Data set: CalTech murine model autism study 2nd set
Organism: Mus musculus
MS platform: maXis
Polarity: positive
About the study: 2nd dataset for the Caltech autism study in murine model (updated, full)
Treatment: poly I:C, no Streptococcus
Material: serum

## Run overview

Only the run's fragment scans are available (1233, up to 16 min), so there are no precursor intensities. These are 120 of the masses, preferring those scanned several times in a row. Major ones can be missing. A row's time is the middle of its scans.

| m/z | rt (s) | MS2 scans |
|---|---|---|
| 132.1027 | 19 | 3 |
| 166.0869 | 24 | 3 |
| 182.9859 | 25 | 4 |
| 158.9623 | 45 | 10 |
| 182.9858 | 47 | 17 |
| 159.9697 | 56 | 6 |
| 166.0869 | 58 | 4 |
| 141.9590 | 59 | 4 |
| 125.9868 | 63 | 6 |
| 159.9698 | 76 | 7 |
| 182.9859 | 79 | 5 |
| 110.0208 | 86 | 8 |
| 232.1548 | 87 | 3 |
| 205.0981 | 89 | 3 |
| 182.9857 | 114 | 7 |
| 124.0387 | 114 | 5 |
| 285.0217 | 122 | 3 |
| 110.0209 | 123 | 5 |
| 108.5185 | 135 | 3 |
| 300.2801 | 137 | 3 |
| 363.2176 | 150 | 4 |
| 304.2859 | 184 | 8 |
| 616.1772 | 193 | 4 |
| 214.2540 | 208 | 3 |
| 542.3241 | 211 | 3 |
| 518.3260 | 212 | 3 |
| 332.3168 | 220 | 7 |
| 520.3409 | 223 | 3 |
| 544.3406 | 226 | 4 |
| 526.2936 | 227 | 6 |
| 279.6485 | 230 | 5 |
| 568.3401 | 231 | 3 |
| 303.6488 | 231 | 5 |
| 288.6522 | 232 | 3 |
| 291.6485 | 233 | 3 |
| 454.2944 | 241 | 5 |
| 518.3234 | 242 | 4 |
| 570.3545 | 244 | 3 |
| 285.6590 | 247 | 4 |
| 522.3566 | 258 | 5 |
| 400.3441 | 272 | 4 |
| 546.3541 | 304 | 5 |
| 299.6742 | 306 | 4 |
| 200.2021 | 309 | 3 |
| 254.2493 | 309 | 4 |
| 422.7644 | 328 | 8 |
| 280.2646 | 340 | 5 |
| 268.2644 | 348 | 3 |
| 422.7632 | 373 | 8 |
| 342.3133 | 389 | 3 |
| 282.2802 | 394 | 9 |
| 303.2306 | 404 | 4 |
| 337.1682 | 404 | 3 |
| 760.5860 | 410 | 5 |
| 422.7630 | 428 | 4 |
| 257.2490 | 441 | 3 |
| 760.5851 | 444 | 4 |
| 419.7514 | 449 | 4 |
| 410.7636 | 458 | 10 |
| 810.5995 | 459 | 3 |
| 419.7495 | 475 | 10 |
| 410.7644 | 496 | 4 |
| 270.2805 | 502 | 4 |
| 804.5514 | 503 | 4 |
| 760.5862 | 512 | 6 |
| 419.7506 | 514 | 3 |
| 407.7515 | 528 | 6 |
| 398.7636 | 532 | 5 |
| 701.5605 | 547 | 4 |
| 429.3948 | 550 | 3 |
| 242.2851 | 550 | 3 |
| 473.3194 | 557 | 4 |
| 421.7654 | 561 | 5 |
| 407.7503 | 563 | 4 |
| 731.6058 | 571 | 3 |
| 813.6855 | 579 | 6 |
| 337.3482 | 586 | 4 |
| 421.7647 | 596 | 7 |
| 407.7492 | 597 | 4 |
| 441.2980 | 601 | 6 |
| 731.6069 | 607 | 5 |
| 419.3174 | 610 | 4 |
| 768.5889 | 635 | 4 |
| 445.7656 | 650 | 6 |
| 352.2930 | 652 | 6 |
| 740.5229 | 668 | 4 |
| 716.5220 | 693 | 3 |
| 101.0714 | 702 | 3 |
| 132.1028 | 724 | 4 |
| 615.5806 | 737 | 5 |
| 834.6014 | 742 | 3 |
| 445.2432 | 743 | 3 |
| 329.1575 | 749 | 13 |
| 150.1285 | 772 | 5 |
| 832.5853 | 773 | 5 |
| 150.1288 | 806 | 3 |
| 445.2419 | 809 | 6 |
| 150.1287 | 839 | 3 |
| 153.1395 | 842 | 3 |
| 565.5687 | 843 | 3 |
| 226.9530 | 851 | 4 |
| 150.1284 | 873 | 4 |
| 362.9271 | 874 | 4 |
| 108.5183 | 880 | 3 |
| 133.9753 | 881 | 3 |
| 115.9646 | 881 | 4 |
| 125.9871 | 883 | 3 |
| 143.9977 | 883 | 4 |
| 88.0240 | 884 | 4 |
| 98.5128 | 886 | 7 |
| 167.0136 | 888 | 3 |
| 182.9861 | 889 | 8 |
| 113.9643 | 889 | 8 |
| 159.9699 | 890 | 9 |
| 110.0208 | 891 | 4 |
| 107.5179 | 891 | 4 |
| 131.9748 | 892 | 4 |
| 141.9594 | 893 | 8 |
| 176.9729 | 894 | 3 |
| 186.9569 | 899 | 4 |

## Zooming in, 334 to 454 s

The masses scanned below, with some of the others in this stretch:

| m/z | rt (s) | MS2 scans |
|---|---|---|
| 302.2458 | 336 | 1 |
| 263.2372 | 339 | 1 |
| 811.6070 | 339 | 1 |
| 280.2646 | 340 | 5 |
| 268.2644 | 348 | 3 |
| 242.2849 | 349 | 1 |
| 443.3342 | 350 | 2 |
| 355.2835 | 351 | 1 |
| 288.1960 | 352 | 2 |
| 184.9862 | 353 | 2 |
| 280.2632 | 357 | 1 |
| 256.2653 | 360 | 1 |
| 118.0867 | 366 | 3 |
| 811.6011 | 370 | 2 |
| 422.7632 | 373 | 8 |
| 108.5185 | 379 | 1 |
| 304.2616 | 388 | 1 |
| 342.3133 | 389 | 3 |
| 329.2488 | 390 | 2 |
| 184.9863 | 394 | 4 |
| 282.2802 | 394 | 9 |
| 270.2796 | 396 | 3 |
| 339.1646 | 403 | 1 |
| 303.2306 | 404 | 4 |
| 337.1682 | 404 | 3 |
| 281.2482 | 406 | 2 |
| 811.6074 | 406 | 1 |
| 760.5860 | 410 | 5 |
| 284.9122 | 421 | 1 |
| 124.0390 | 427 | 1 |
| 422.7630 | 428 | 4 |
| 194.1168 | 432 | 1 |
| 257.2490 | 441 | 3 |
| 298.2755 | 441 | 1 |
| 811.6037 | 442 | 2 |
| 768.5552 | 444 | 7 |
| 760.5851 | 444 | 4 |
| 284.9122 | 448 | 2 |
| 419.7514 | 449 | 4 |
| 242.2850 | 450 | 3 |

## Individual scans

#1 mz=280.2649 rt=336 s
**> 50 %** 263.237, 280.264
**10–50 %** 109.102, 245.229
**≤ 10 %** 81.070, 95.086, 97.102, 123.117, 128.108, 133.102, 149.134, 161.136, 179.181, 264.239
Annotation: Tentatively the lipid FA 18:2 amide (C18H33NO, [M+H]+).
Annotated peaks:
  81.070: C6H9+
  95.086: C7H11+
  97.102: C7H13+
  109.102: C8H13+
  123.117: C9H15+
  128.108: C7H14NO+
  133.102: C10H13+
  179.181: C13H23+
  263.237: C18H31O+
  280.264: C18H34NO+ precursor

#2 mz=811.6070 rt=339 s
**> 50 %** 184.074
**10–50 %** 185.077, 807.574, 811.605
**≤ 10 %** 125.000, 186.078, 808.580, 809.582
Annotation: Likely the lipid PC 38:4 (C46H84NO8P, [M+H]+). The selected precursor is its M+1 isotope peak.

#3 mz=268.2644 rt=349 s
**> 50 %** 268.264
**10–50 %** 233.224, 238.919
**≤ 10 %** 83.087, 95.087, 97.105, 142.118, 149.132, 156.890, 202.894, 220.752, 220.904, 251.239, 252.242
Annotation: Ion formula probably C17H34NO+.

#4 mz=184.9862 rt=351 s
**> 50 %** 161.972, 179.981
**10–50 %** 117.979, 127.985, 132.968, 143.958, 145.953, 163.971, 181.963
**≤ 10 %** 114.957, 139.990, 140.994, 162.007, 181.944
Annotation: Reads as inorganic or metal-containing ion. This scan alone may not settle the call.

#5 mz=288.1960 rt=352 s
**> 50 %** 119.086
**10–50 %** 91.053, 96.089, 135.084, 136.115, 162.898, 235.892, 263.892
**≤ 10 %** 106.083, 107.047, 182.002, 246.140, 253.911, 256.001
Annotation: Composition C18H26NO2+; not identified further. Some main peaks are unassigned, so the spectrum may be mixed.

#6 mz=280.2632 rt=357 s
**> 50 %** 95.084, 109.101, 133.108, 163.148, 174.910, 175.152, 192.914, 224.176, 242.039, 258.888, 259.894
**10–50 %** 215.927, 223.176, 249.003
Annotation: Ion formula probably C18H34NO+.

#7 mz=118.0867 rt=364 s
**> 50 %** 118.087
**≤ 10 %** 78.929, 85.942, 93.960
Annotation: Ion formula probably C5H12NO2+.

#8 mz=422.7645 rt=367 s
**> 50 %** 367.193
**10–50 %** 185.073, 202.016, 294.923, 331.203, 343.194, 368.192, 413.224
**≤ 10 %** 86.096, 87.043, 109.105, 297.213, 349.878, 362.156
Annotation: No confident formula. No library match.

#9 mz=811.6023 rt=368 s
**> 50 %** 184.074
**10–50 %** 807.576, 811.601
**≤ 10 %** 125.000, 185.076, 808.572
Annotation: Tentatively the lipid PC 38:4 (C46H84NO8P, [M+H]+). The selected precursor is its M+1 isotope peak.

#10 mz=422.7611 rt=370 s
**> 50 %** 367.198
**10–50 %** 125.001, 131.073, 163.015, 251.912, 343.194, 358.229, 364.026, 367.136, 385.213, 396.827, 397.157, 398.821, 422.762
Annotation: No confident formula. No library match.

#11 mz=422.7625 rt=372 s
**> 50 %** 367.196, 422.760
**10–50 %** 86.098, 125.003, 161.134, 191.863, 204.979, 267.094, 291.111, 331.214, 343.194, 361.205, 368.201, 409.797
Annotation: No confident formula. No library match.

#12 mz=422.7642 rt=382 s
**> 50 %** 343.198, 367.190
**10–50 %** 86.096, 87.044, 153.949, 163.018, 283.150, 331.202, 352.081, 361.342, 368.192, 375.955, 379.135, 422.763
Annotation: No confident formula. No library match.

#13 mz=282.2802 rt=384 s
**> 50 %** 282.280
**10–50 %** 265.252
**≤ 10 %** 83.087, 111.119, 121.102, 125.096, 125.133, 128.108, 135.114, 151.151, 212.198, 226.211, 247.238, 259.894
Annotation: Composition C18H36NO+; not identified further.

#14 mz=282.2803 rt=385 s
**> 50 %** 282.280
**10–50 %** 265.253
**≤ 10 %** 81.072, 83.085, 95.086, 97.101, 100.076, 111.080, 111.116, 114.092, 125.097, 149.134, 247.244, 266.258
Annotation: Tentatively the lipid FA 18:1 amide (C18H35NO, [M+H]+).
Annotated peaks:
  83.085: C6H11+
  95.086: C7H11+
  97.101: C7H13+
  100.076: C5H10NO+
  111.080: C7H11O+
  111.116: C8H15+
  114.092: C6H12NO+
  125.097: C8H13O+
  149.134: C11H17+
  247.244: C18H31+
  265.253: C18H33O+
  282.280: C18H36NO+ precursor

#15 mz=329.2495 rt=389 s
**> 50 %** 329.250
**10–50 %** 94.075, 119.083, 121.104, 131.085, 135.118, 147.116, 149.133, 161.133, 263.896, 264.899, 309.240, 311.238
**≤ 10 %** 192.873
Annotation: Ion formula probably C22H33O2+.

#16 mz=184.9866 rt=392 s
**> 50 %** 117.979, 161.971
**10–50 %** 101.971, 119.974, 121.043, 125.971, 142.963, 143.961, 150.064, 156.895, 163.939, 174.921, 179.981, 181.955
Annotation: Reads as inorganic or metal-containing ion. This scan alone may not settle the call.

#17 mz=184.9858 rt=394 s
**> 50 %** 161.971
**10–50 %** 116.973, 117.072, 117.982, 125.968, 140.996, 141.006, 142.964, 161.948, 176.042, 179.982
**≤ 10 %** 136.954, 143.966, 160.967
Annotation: Reads as inorganic or metal-containing ion. This scan alone may not settle the call.

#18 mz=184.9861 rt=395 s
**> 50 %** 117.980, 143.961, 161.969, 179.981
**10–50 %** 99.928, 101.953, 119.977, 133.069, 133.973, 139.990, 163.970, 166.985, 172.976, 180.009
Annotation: Reads as inorganic or metal-containing ion.

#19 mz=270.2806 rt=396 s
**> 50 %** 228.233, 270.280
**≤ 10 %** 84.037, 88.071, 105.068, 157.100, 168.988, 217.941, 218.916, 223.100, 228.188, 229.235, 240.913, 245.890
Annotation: Likely formula C17H35NO ([M+H]+, ion C17H36NO+). This scan alone may not settle the call.
Annotated peaks:
  228.233: C14H30NO+
  270.280: C17H36NO+ precursor
Possible structures for C17H35NO [M+H]+ (probability):
  N-(propan-2-yl)tetradecanamide, CCCCCCCCCCCCCC(=O)NC(C)C 9%
  12-methyl-N-propan-2-yltridecanamide, CC(C)CCCCCCCCCCC(=O)NC(C)C 3%
  something else 88%

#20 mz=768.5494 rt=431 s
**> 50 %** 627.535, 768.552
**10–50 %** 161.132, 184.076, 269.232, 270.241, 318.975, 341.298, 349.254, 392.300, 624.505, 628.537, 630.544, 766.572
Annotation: No confident formula. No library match.

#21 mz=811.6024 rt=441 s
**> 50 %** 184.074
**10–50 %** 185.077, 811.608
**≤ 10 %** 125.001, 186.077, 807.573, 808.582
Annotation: Tentatively the lipid PC 38:4 (C46H84NO8P, [M+H]+). The selected precursor is its M+1 isotope peak.

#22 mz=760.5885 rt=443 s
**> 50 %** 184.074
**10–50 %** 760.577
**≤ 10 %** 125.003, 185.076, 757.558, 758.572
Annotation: Fragments are those of a phosphatidylcholine. Mass fits PC 34:1, C42H82NO8P, as [M+H]+.
Annotated peaks:
  184.074: C5H15NO4P+
  760.577: C42H83NO8P+ precursor

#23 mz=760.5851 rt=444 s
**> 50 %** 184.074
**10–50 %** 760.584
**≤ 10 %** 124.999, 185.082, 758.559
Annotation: Lipid: PC 34:1 (C42H82NO8P, [M+H]+).
Annotated peaks:
  124.999: C2H6O4P+
  184.074: C5H15NO4P+
  185.082: C9H13O4+
  760.584: C42H83NO8P+ precursor

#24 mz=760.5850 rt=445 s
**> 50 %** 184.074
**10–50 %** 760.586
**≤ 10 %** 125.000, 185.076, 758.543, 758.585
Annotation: PC 34:1, C42H82NO8P, [M+H]+; phosphatidylcholine by its class-specific fragments. Only the total of carbons and double bonds is known.
Annotated peaks:
  184.074: C5H15NO4P+
  760.586: C42H83NO8P+ precursor

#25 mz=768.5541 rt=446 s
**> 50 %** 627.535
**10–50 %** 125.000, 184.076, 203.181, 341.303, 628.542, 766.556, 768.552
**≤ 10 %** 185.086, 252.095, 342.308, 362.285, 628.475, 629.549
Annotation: Composition C43H79NO8P+; not identified further. Class: Glycerophospholipids.
Annotated peaks:
  125.000: C2H6O4P+
  184.076: C12H10NO+
  203.181: C15H23+
  341.303: C21H41O3+
  627.535: C41H71O4+
  628.542: C37H75NO4P+
  629.549: C41H73O4+
  768.552: C43H79NO8P+ precursor

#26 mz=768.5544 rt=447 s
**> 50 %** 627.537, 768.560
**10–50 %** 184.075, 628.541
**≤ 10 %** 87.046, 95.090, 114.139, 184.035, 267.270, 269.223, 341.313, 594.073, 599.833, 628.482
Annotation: Composition C43H79NO8P+; not identified further. Class: Glycerophospholipids.
Annotated peaks:
  184.075: C12H10NO+
  267.270: C18H35O+
  627.537: C41H71O4+
  768.560: C43H79NO8P+ precursor

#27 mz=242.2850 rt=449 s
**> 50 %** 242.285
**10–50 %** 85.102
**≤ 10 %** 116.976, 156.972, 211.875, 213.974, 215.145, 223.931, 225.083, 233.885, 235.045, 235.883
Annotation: Composition C16H36N+; not identified further.

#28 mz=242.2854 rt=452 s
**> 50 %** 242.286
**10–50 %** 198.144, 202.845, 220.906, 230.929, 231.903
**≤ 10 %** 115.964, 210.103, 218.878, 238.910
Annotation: Ion formula probably C16H36N+.

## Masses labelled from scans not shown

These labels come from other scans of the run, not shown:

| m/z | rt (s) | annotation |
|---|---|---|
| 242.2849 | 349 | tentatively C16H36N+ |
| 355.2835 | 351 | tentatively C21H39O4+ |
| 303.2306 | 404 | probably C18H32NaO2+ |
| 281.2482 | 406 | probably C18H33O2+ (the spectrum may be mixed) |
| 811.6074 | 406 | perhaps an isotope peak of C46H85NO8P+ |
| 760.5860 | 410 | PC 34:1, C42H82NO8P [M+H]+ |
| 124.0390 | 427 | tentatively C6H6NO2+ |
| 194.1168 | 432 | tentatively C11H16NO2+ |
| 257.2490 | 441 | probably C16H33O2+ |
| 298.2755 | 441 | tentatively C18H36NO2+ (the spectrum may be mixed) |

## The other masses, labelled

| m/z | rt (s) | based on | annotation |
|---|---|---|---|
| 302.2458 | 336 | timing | probably [M+Na]+ of the molecule that gives 280.2646 (tentatively FA 18:2 amide) |
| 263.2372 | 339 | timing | probably [M+H-NH3]+ of the molecule that gives 280.2646 (tentatively FA 18:2 amide) |
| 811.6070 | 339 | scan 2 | perhaps an isotope peak of C46H85NO8P+ |
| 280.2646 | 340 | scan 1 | tentatively FA 18:2 amide, C18H33NO [M+H]+ |
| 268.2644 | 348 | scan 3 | tentatively C17H34NO+ |
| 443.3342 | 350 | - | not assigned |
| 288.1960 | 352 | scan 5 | probably C18H26NO2+ (the spectrum may be mixed) |
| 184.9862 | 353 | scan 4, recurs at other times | probably an inorganic or metal-containing ion (perhaps background, or a peak's tail) |
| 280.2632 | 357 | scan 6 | tentatively C18H34NO+ |
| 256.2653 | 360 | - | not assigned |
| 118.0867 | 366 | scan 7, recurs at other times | tentatively C5H12NO2+ (perhaps background, or a peak's tail) |
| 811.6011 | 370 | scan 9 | perhaps an isotope peak of C46H85NO8P+ |
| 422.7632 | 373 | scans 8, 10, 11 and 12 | not assigned |
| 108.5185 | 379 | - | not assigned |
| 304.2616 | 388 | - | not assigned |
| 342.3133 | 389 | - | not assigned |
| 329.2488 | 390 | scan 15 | tentatively C22H33O2+ |
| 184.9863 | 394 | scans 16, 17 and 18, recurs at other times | probably an inorganic or metal-containing ion (perhaps background, or a peak's tail) |
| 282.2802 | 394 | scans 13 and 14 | tentatively FA 18:1 amide, C18H35NO [M+H]+, usually a lab contaminant |
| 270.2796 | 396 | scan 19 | probably C17H35NO [M+H]+ |
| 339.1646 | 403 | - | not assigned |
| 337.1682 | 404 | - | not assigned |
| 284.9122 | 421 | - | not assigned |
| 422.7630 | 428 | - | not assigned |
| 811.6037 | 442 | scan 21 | perhaps an isotope peak of C46H85NO8P+ |
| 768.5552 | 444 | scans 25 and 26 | C43H79NO8P+ |
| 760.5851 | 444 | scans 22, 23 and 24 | PC 34:1, C42H82NO8P [M+H]+ |
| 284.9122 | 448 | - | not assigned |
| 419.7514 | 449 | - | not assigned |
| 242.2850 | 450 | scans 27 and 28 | probably C16H36N+ |

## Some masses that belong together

- At 340 s, 3 masses probably come from one molecule, tentatively FA 18:2 amide (C18H33NO): 280.2646 [M+H]+, 302.2458 [M+Na]+ and 263.2372 [M+H-NH3]+.